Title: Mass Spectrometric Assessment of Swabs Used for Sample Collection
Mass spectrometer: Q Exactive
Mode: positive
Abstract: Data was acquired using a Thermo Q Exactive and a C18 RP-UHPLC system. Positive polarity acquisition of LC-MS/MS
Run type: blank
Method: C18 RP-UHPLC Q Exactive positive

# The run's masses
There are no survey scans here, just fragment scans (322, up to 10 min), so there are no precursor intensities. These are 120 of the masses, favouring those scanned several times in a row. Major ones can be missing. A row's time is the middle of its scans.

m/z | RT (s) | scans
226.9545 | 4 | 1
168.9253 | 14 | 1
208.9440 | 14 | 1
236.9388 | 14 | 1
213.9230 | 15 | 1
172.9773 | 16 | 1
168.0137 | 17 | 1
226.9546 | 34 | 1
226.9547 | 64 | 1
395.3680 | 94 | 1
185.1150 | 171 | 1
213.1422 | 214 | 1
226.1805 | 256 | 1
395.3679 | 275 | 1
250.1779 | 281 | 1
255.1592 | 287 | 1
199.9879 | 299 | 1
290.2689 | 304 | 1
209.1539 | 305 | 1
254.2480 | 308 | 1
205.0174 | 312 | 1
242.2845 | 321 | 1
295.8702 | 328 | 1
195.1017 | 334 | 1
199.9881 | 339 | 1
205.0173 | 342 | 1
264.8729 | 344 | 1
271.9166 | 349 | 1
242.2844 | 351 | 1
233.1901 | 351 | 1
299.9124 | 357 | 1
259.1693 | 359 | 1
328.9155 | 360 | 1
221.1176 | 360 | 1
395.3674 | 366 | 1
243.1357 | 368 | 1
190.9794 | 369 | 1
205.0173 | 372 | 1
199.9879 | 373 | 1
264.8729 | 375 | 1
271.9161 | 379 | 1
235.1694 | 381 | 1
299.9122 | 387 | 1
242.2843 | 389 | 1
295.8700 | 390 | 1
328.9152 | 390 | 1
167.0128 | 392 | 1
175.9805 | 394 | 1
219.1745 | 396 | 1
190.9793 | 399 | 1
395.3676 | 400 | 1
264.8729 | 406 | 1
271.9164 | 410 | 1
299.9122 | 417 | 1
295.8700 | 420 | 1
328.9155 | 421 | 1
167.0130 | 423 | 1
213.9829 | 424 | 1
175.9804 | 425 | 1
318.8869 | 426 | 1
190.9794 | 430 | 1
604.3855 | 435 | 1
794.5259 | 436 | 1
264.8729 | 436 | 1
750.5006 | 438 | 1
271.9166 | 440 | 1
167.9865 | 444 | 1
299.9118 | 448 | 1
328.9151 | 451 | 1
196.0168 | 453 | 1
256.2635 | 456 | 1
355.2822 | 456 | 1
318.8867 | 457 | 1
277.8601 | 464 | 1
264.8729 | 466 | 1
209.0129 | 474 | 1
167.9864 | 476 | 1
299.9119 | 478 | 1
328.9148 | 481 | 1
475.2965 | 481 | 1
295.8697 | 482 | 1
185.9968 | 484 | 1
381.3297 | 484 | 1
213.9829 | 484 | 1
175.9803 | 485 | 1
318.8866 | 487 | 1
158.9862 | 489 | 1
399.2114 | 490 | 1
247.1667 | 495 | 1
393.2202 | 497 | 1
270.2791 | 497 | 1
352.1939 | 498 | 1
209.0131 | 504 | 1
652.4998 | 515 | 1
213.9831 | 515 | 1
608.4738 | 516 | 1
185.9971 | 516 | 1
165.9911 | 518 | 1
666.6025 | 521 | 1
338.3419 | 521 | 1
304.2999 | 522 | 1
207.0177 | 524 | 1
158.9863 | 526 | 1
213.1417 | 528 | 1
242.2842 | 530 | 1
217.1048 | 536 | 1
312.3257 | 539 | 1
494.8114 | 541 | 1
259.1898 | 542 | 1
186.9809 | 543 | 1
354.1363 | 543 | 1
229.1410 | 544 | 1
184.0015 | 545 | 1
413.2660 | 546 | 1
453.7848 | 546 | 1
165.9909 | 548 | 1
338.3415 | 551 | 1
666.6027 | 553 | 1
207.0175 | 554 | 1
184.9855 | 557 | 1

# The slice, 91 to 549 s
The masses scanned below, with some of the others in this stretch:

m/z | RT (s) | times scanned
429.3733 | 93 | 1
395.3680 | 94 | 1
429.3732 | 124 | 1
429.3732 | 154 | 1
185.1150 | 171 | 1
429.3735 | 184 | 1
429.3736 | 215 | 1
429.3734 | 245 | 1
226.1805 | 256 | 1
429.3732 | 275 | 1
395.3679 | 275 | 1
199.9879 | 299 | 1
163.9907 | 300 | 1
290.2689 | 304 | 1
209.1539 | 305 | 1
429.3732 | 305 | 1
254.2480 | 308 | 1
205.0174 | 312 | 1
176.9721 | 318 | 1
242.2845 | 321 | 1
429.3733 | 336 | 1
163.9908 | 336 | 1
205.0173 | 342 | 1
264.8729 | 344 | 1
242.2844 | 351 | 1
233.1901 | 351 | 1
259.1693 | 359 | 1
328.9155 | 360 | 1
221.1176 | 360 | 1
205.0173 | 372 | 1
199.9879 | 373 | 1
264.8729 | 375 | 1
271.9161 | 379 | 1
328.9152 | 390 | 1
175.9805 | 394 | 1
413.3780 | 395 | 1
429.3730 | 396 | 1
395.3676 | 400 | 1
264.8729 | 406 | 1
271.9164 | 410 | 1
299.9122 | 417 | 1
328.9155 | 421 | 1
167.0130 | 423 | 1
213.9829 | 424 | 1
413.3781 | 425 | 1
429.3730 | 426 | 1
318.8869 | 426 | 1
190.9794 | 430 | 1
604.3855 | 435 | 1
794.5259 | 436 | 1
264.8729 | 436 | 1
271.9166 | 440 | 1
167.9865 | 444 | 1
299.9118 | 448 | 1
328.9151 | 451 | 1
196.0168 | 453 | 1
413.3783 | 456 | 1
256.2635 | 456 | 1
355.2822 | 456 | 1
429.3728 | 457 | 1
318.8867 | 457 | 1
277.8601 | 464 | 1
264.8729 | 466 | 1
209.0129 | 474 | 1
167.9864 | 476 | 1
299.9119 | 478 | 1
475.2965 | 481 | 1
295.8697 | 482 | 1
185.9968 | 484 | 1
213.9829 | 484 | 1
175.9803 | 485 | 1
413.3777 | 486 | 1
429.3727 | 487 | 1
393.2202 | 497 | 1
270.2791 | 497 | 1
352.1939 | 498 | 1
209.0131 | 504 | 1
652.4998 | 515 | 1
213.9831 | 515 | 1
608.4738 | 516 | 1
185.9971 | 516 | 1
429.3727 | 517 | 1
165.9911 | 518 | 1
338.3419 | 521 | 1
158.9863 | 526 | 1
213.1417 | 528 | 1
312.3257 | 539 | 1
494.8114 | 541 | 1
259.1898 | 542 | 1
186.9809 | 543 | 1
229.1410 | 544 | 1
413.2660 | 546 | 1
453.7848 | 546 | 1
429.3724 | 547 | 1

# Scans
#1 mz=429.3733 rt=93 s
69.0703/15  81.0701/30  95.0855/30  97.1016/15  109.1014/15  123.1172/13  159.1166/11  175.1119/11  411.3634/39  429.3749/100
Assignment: C29H49O2+; most likely C29H48O2 as [M+H]+. No structure assigned.
Structure candidates for C29H48O2 [M+H]+, most likely first: 46% CCC(CCC(C)C1CCC2C3C(=O)C=C4CC(O)CCC4(C)C3CCC12C)C(C)C; 8% Stigmastane-3,6-dione, CCC(CCC(C)C1CCC2C3CC(=O)C4CC(=O)CCC4(C)C3CCC12C)C(C)C; 4% CCC(CCC(C)C1CCC2C3C(C=O)=C4CC(O)CCC4(C)C3CCC12C)C(C)C; 3% CCC(CCC(C)C1CCC2C3C(=O)C(=O)C4CCCCC4(C)C3CCC12C)C(C)C; 39% something else
Fragment ions: 69.0703 = C5H9+; 81.0701 = C6H9+; 95.0855 = C7H11+; 97.1016 = C7H13+; 109.1014 = C8H13+; 123.1172 = C9H15+; 159.1166 = C12H15+; 175.1119 = C12H15O+; 411.3634 = C29H47O+ loss of H2O; 429.3749 = precursor

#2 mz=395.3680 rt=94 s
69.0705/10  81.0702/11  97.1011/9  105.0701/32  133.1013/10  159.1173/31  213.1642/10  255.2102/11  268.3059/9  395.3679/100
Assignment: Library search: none. Candidate ion formulas, none certain: C29H47+, score 0.78. Under C29H47+: peaks explained: 255.2102 C19H27+, 213.1642 C16H21+, 159.1173 C12H15+, 133.1013 C10H13+, 105.0701 C8H9+, 97.1011 C7H13+, 81.0702 C6H9+, 69.0705 C5H9+.

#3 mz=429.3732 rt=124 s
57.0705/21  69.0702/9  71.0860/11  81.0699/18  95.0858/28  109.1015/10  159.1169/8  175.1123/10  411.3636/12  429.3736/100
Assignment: Composition C29H49O2+; not identified further.
Fragment ions: 57.0705 = C4H9+; 69.0702 = C5H9+; 71.0860 = C5H11+; 81.0699 = C6H9+; 95.0858 = C7H11+; 109.1015 = C8H13+; 159.1169 = C12H15+; 175.1123 = C12H15O+; 411.3636 = C29H47O+ loss of H2O; 429.3736 = precursor

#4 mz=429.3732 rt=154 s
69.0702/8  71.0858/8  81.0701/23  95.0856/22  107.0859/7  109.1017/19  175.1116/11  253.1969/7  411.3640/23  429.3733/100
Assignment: Composition C29H49O2+; not identified further.
Fragment ions: 69.0702 = C5H9+; 71.0858 = C5H11+; 81.0701 = C6H9+; 95.0856 = C7H11+; 107.0859 = C8H11+; 109.1017 = C8H13+; 175.1116 = C12H15O+; 411.3640 = C29H47O+ loss of H2O; 429.3733 = precursor

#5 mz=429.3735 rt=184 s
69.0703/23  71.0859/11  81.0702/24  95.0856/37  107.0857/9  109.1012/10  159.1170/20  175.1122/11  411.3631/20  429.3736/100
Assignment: C29H49O2+; most likely C29H48O2 as [M+H]+. No structure assigned.
Structure candidates for C29H48O2 [M+H]+, most likely first: 46% CCC(CCC(C)C1CCC2C3C(=O)C=C4CC(O)CCC4(C)C3CCC12C)C(C)C; 8% Stigmastane-3,6-dione, CCC(CCC(C)C1CCC2C3CC(=O)C4CC(=O)CCC4(C)C3CCC12C)C(C)C; 4% CCC(CCC(C)C1CCC2C3C(C=O)=C4CC(O)CCC4(C)C3CCC12C)C(C)C; 3% CCC(CCC(C)C1CCC2C3C(=O)C(=O)C4CCCCC4(C)C3CCC12C)C(C)C; 39% something else
Fragment ions: 69.0703 = C5H9+; 71.0859 = C5H11+; 81.0702 = C6H9+; 95.0856 = C7H11+; 107.0857 = C8H11+; 109.1012 = C8H13+; 159.1170 = C12H15+; 175.1122 = C12H15O+; 411.3631 = C29H47O+ loss of H2O; 429.3736 = precursor

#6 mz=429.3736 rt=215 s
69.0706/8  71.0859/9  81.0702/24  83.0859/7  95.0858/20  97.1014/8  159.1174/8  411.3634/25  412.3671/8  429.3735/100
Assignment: C29H49O2+; most likely C29H48O2 as [M+H]+. No structure assigned.
Structure candidates for C29H48O2 [M+H]+, most likely first: 46% CCC(CCC(C)C1CCC2C3C(=O)C=C4CC(O)CCC4(C)C3CCC12C)C(C)C; 8% Stigmastane-3,6-dione, CCC(CCC(C)C1CCC2C3CC(=O)C4CC(=O)CCC4(C)C3CCC12C)C(C)C; 4% CCC(CCC(C)C1CCC2C3C(C=O)=C4CC(O)CCC4(C)C3CCC12C)C(C)C; 3% CCC(CCC(C)C1CCC2C3C(=O)C(=O)C4CCCCC4(C)C3CCC12C)C(C)C; 39% something else
Fragment ions: 69.0706 = C5H9+; 71.0859 = C5H11+; 81.0702 = C6H9+; 83.0859 = C6H11+; 95.0858 = C7H11+; 97.1014 = C7H13+; 159.1174 = C12H15+; 411.3634 = C29H47O+ loss of H2O; 429.3735 = precursor

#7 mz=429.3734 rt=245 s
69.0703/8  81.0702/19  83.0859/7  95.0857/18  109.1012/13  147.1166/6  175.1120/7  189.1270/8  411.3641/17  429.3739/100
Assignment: Composition C29H49O2+; not identified further.
Fragment ions: 69.0703 = C5H9+; 81.0702 = C6H9+; 83.0859 = C6H11+; 95.0857 = C7H11+; 109.1012 = C8H13+; 147.1166 = C11H15+; 175.1120 = C12H15O+; 189.1270 = C13H17O+; 411.3641 = C29H47O+ loss of H2O; 429.3739 = precursor

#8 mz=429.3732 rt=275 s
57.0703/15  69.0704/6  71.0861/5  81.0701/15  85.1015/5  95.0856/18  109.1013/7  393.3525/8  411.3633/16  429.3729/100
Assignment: C29H49O2+; most likely C29H48O2 as [M+H]+. No structure assigned.
Structure candidates for C29H48O2 [M+H]+, most likely first: 46% CCC(CCC(C)C1CCC2C3C(=O)C=C4CC(O)CCC4(C)C3CCC12C)C(C)C; 8% Stigmastane-3,6-dione, CCC(CCC(C)C1CCC2C3CC(=O)C4CC(=O)CCC4(C)C3CCC12C)C(C)C; 4% CCC(CCC(C)C1CCC2C3C(C=O)=C4CC(O)CCC4(C)C3CCC12C)C(C)C; 3% CCC(CCC(C)C1CCC2C3C(=O)C(=O)C4CCCCC4(C)C3CCC12C)C(C)C; 39% something else
Fragment ions: 57.0703 = C4H9+; 69.0704 = C5H9+; 71.0861 = C5H11+; 81.0701 = C6H9+; 85.1015 = C6H13+; 95.0856 = C7H11+; 109.1013 = C8H13+; 393.3525 = C29H45+ loss of 2 H2O; 411.3633 = C29H47O+ loss of H2O; 429.3729 = precursor

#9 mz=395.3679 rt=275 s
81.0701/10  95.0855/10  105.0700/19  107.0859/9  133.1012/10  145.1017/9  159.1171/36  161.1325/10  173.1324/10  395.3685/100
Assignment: C29H47+; most likely C29H50O2 as [M+H-2H2O]+. No structure assigned. Class: Steroids and steroid derivatives.
Fragment ions: 81.0701 = C6H9+; 95.0855 = C7H11+; 105.0700 = C8H9+; 107.0859 = C8H11+; 133.1012 = C10H13+; 145.1017 = C11H13+; 159.1171 = C12H15+; 161.1325 = C12H17+; 173.1324 = C13H17+; 395.3685 = precursor

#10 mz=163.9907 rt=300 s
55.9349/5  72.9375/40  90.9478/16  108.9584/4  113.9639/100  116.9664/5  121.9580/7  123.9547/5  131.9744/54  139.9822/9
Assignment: Reads as inorganic or metal-containing ion.

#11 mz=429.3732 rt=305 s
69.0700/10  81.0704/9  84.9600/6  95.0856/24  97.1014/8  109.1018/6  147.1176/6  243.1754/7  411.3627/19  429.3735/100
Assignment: Composition C29H49O2+; not identified further.
Fragment ions: 69.0700 = C5H9+; 81.0704 = C6H9+; 95.0856 = C7H11+; 97.1014 = C7H13+; 109.1018 = C8H13+; 147.1176 = C11H15+; 243.1754 = C17H23O+; 411.3627 = C29H47O+ loss of H2O; 429.3735 = precursor

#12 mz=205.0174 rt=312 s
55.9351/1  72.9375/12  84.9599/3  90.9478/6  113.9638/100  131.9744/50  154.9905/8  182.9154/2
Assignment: Reads as inorganic or metal-containing ion.

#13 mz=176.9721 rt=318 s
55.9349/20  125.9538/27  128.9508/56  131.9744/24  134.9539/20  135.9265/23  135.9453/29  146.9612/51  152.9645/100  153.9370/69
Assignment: Reads as inorganic or metal-containing ion.

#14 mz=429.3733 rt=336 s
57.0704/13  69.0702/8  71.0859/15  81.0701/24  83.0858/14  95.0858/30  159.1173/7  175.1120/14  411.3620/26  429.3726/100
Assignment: C29H49O2+; most likely C29H48O2 as [M+H]+. No structure assigned.
Structure candidates for C29H48O2 [M+H]+, most likely first: 46% CCC(CCC(C)C1CCC2C3C(=O)C=C4CC(O)CCC4(C)C3CCC12C)C(C)C; 8% Stigmastane-3,6-dione, CCC(CCC(C)C1CCC2C3CC(=O)C4CC(=O)CCC4(C)C3CCC12C)C(C)C; 4% CCC(CCC(C)C1CCC2C3C(C=O)=C4CC(O)CCC4(C)C3CCC12C)C(C)C; 3% CCC(CCC(C)C1CCC2C3C(=O)C(=O)C4CCCCC4(C)C3CCC12C)C(C)C; 39% something else
Fragment ions: 57.0704 = C4H9+; 69.0702 = C5H9+; 71.0859 = C5H11+; 81.0701 = C6H9+; 83.0858 = C6H11+; 95.0858 = C7H11+; 159.1173 = C12H15+; 175.1120 = C12H15O+; 411.3620 = C29H47O+ loss of H2O; 429.3726 = precursor

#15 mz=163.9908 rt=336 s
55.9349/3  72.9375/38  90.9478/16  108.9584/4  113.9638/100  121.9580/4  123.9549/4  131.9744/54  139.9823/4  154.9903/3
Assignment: Reads as inorganic or metal-containing ion.

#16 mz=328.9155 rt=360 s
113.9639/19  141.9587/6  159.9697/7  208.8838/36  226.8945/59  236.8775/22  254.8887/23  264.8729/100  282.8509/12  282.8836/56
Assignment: Reads as inorganic or metal-containing ion.

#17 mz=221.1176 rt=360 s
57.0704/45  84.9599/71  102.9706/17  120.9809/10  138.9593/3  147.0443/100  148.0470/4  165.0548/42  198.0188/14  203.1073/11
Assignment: C13H17O3+; most likely C13H16O3 as [M+H]+. No structure assigned. The call may need more than this one scan.
Structure candidates for C13H16O3 [M+H]+, most likely first: 34% 3-(3-tert-butyl-4-hydroxyphenyl)prop-2-enoic acid, CC(C)(C)c1cc(C=CC(=O)O)ccc1O; 4% 3-(4-butoxyphenyl)prop-2-enoic acid, CCCCOc1ccc(C=CC(=O)O)cc1; 4% 3-(5-tert-butyl-2-hydroxyphenyl)prop-2-enoic acid, CC(C)(C)c1ccc(O)c(C=CC(=O)O)c1; 3% 3-[4-(2-methylpropoxy)phenyl]prop-2-enoic acid, CC(C)COc1ccc(C=CC(=O)O)cc1; 55% something else
Fragment ions: 57.0704 = C4H9+; 147.0443 = C9H7O2+ loss of C4H10O; 165.0548 = C9H9O3+ loss of C4H8; 203.1073 = C13H15O2+ loss of H2O

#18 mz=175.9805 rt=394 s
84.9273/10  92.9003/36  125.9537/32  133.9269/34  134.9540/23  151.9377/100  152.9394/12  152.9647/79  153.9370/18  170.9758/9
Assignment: Reads as inorganic or metal-containing ion.

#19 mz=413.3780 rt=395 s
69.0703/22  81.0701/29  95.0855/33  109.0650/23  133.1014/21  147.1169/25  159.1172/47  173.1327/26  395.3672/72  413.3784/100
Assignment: Composition C29H49O+; not identified further.
Fragment ions: 69.0703 = C5H9+; 81.0701 = C6H9+; 95.0855 = C7H11+; 109.0650 = C7H9O+; 133.1014 = C10H13+; 147.1169 = C11H15+; 159.1172 = C12H15+; 173.1327 = C13H17+; 395.3672 = C29H47+ loss of H2O; 413.3784 = precursor

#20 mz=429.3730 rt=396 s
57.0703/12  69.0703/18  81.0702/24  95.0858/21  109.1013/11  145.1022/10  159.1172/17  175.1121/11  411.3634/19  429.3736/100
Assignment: C29H49O2+; most likely C29H48O2 as [M+H]+. No structure assigned.
Structure candidates for C29H48O2 [M+H]+, most likely first: 46% CCC(CCC(C)C1CCC2C3C(=O)C=C4CC(O)CCC4(C)C3CCC12C)C(C)C; 8% Stigmastane-3,6-dione, CCC(CCC(C)C1CCC2C3CC(=O)C4CC(=O)CCC4(C)C3CCC12C)C(C)C; 4% CCC(CCC(C)C1CCC2C3C(C=O)=C4CC(O)CCC4(C)C3CCC12C)C(C)C; 3% CCC(CCC(C)C1CCC2C3C(=O)C(=O)C4CCCCC4(C)C3CCC12C)C(C)C; 39% something else
Fragment ions: 57.0703 = C4H9+; 69.0703 = C5H9+; 81.0702 = C6H9+; 95.0858 = C7H11+; 109.1013 = C8H13+; 145.1022 = C11H13+; 159.1172 = C12H15+; 175.1121 = C12H15O+; 411.3634 = C29H47O+ loss of H2O; 429.3736 = precursor

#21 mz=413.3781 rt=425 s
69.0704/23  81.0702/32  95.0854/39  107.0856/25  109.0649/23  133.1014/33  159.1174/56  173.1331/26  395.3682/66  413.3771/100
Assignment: Composition C29H49O+; not identified further.
Fragment ions: 69.0704 = C5H9+; 81.0702 = C6H9+; 95.0854 = C7H11+; 107.0856 = C8H11+; 109.0649 = C7H9O+; 133.1014 = C10H13+; 159.1174 = C12H15+; 173.1331 = C13H17+; 395.3682 = C29H47+ loss of H2O; 413.3771 = precursor

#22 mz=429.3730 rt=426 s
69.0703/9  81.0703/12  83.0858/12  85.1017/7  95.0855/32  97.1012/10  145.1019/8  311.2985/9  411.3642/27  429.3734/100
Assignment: Composition C29H49O2+; not identified further. Class: Steroids and steroid derivatives.
Fragment ions: 69.0703 = C5H9+; 81.0703 = C6H9+; 83.0858 = C6H11+; 85.1017 = C6H13+; 95.0855 = C7H11+; 97.1012 = C7H13+; 145.1019 = C11H13+; 411.3642 = C29H47O+ loss of H2O; 429.3734 = precursor

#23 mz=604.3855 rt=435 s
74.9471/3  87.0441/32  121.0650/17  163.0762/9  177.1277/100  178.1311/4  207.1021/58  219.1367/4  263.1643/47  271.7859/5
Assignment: Tentatively Cc1cc(CCC(=O)OCCOCCOCCOC(=O)CCc2cc(C)c(O)c(C(C)(C)C)c2)cc(C(C)(C)C)c1O (C34H50O8, [M+NH4]+).
Structure candidates for C34H50O8 [M+NH4]+, most likely first: 57% Cc1cc(CCC(=O)OCCOCCOCCOC(=O)CCc2cc(C)c(O)c(C(C)(C)C)c2)cc(C(C)(C)C)c1O; 43% something else
Fragment ions: 87.0441 = C4H7O2+; 121.0650 = C8H9O+; 163.0762 = C10H11O2+; 177.1277 = C12H17O+; 207.1021 = C12H15O3+; 263.1643 = C16H23O3+

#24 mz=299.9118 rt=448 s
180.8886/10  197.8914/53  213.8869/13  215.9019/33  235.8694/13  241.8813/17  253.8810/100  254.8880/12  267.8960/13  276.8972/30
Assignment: Reads as inorganic or metal-containing ion.

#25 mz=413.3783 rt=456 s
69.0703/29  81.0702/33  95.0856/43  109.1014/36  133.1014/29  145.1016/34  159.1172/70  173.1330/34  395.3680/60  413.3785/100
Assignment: Composition C29H49O+; not identified further.
Fragment ions: 69.0703 = C5H9+; 81.0702 = C6H9+; 95.0856 = C7H11+; 109.1014 = C8H13+; 133.1014 = C10H13+; 145.1016 = C11H13+; 159.1172 = C12H15+; 173.1330 = C13H17+; 395.3680 = C29H47+ loss of H2O; 413.3785 = precursor

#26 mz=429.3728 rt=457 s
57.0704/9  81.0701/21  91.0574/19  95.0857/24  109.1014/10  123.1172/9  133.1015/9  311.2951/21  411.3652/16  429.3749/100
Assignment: Composition C29H49O2+; not identified further.
Fragment ions: 57.0704 = C4H9+; 81.0701 = C6H9+; 95.0857 = C7H11+; 109.1014 = C8H13+; 123.1172 = C9H15+; 133.1015 = C10H13+; 311.2951 = C20H39O2+; 429.3749 = precursor

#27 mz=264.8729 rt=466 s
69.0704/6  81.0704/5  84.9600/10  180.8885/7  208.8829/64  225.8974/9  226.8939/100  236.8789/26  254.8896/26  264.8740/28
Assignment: Reads as inorganic or metal-containing ion.

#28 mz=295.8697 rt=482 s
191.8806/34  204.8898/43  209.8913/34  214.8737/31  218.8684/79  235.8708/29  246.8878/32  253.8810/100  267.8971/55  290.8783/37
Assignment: Reads as inorganic or metal-containing ion.

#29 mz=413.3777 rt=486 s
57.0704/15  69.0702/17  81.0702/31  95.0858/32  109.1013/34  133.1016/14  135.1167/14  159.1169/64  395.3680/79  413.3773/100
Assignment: Composition C29H49O+; not identified further.
Fragment ions: 57.0704 = C4H9+; 69.0702 = C5H9+; 81.0702 = C6H9+; 95.0858 = C7H11+; 109.1013 = C8H13+; 133.1016 = C10H13+; 135.1167 = C10H15+; 159.1169 = C12H15+; 395.3680 = C29H47+ loss of H2O; 413.3773 = precursor

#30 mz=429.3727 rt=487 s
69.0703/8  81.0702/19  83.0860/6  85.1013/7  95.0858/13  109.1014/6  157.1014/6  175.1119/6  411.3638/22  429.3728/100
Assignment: C29H49O2+; most likely C29H48O2 as [M+H]+. No structure assigned. Class: Steroids and steroid derivatives.
Structure candidates for C29H48O2 [M+H]+, most likely first: 46% CCC(CCC(C)C1CCC2C3C(=O)C=C4CC(O)CCC4(C)C3CCC12C)C(C)C; 8% Stigmastane-3,6-dione, CCC(CCC(C)C1CCC2C3CC(=O)C4CC(=O)CCC4(C)C3CCC12C)C(C)C; 4% CCC(CCC(C)C1CCC2C3C(C=O)=C4CC(O)CCC4(C)C3CCC12C)C(C)C; 3% CCC(CCC(C)C1CCC2C3C(=O)C(=O)C4CCCCC4(C)C3CCC12C)C(C)C; 39% something else
Fragment ions: 69.0703 = C5H9+; 81.0702 = C6H9+; 83.0860 = C6H11+; 85.1013 = C6H13+; 95.0858 = C7H11+; 109.1014 = C8H13+; 157.1014 = C12H13+; 175.1119 = C12H15O+; 411.3638 = C29H47O+ loss of H2O; 429.3728 = precursor

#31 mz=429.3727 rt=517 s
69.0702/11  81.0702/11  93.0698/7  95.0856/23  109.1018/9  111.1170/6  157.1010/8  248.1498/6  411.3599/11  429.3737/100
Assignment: Composition C29H49O2+; not identified further. A better scan would help confirm this.
Fragment ions: 69.0702 = C5H9+; 81.0702 = C6H9+; 93.0698 = C7H9+; 95.0856 = C7H11+; 109.1018 = C8H13+; 111.1170 = C8H15+; 157.1010 = C12H13+; 429.3737 = precursor

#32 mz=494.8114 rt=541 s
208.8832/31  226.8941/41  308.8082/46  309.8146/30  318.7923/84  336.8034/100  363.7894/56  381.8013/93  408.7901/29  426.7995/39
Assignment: Reads as inorganic or metal-containing ion.

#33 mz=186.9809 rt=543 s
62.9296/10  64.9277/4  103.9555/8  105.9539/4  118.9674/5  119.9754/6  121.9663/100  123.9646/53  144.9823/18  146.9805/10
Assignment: Reads as inorganic or metal-containing ion.

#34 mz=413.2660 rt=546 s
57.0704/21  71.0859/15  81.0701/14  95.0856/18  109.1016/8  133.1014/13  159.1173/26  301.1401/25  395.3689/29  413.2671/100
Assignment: Tentative composition C24H38NaO4+.
Fragment ions: 57.0704 = C4H9+; 71.0859 = C5H11+; 81.0701 = C6H9+; 95.0856 = C7H11+; 109.1016 = C8H13+; 133.1014 = C10H13+; 159.1173 = C12H15+; 301.1401 = C16H22NaO4+; 413.2671 = precursor

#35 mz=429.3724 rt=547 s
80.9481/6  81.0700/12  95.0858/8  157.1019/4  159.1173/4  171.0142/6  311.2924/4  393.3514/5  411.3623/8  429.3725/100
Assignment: Composition C29H49O2+; not identified further.
Fragment ions: 81.0700 = C6H9+; 95.0858 = C7H11+; 157.1019 = C12H13+; 159.1173 = C12H15+; 393.3514 = C29H45+ loss of 2 H2O; 411.3623 = C29H47O+ loss of H2O; 429.3725 = precursor

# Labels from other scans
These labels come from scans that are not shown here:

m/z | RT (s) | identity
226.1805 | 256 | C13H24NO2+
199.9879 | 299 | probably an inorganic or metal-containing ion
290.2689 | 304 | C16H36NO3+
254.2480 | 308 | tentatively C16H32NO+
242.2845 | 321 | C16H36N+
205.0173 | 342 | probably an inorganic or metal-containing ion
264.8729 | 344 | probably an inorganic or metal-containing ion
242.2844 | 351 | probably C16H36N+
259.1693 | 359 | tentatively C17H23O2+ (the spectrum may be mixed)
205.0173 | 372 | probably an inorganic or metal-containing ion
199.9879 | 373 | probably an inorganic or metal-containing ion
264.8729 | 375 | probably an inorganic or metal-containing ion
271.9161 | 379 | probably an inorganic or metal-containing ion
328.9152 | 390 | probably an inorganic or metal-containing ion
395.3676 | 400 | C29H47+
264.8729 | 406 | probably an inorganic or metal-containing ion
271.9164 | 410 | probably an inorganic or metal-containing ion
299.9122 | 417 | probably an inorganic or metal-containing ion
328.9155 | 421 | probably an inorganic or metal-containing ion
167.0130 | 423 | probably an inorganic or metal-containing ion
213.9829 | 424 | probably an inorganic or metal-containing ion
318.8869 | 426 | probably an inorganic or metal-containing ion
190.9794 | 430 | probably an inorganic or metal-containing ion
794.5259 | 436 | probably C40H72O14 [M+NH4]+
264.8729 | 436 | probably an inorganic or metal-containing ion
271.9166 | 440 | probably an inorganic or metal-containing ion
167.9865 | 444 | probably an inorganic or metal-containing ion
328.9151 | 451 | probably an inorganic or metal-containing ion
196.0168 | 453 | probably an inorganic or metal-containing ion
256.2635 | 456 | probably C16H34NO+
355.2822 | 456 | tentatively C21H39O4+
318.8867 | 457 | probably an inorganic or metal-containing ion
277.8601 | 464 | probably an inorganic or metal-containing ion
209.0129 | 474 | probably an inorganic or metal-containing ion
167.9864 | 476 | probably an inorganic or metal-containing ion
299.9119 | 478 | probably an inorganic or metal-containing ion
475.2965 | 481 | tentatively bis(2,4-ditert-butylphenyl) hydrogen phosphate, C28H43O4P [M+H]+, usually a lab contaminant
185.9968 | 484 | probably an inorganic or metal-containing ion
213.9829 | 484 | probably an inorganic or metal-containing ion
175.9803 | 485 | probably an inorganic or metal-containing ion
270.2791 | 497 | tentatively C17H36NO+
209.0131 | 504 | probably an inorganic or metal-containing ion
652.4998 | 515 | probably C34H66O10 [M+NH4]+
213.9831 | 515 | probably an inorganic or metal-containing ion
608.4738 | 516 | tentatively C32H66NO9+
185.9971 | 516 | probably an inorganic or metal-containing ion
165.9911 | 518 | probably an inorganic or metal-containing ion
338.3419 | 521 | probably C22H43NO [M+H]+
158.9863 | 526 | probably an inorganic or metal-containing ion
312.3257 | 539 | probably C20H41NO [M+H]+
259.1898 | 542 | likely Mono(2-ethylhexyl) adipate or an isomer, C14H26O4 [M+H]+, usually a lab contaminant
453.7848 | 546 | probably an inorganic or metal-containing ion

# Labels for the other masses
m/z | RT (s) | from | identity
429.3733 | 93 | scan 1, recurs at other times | probably C29H48O2 [M+H]+ (perhaps background, or a peak's tail)
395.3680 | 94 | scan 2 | unlabelled
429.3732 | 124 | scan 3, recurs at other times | C29H49O2+ (perhaps background, or a peak's tail)
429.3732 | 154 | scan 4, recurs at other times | C29H49O2+ (perhaps background, or a peak's tail)
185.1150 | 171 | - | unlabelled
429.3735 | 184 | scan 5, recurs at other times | probably C29H48O2 [M+H]+ (perhaps background, or a peak's tail)
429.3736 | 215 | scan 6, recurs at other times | probably C29H48O2 [M+H]+ (perhaps background, or a peak's tail)
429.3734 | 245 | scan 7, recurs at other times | C29H49O2+ (perhaps background, or a peak's tail)
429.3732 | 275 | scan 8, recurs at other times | probably C29H48O2 [M+H]+ (perhaps background, or a peak's tail)
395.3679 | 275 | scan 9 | probably C29H50O2 [M+H-2H2O]+
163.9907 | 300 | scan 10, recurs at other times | probably an inorganic or metal-containing ion (perhaps background, or a peak's tail)
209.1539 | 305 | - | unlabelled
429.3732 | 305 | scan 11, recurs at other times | C29H49O2+ (perhaps background, or a peak's tail)
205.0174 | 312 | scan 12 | probably an inorganic or metal-containing ion
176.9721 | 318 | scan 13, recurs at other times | probably an inorganic or metal-containing ion (perhaps background, or a peak's tail)
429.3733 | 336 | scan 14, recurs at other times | probably C29H48O2 [M+H]+ (perhaps background, or a peak's tail)
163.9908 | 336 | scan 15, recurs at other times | probably an inorganic or metal-containing ion (perhaps background, or a peak's tail)
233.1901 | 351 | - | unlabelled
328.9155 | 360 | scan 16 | probably an inorganic or metal-containing ion
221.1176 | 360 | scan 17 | probably C13H16O3 [M+H]+
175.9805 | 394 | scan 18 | probably an inorganic or metal-containing ion
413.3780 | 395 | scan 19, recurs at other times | C29H49O+ (perhaps background, or a peak's tail)
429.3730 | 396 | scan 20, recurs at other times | probably C29H48O2 [M+H]+ (perhaps background, or a peak's tail)
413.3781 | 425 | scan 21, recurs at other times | C29H49O+ (perhaps background, or a peak's tail)
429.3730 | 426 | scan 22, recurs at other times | C29H49O2+ (perhaps background, or a peak's tail)
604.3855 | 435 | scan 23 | tentatively Cc1cc(CCC(=O)OCCOCCOCCOC(=O)CCc2cc(C)c(O)c(C(C)(C)C)c2)cc(C(C)(C)C)c1O, C34H50O8 [M+NH4]+, usually a lab contaminant
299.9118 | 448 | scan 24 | probably an inorganic or metal-containing ion
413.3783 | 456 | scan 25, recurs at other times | C29H49O+ (perhaps background, or a peak's tail)
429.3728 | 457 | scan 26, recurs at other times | C29H49O2+ (perhaps background, or a peak's tail)
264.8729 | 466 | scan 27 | probably an inorganic or metal-containing ion
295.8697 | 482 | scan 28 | probably an inorganic or metal-containing ion
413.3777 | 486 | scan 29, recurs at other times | C29H49O+ (perhaps background, or a peak's tail)
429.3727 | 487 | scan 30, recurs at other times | probably C29H48O2 [M+H]+ (perhaps background, or a peak's tail)
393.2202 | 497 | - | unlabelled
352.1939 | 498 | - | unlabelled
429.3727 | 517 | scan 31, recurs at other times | probably C29H49O2+ (perhaps background, or a peak's tail)
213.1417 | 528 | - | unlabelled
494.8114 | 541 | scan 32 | probably an inorganic or metal-containing ion
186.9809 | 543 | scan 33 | probably an inorganic or metal-containing ion
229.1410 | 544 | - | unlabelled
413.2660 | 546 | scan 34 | tentatively C24H38NaO4+
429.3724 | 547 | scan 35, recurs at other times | C29H49O2+ (perhaps background, or a peak's tail)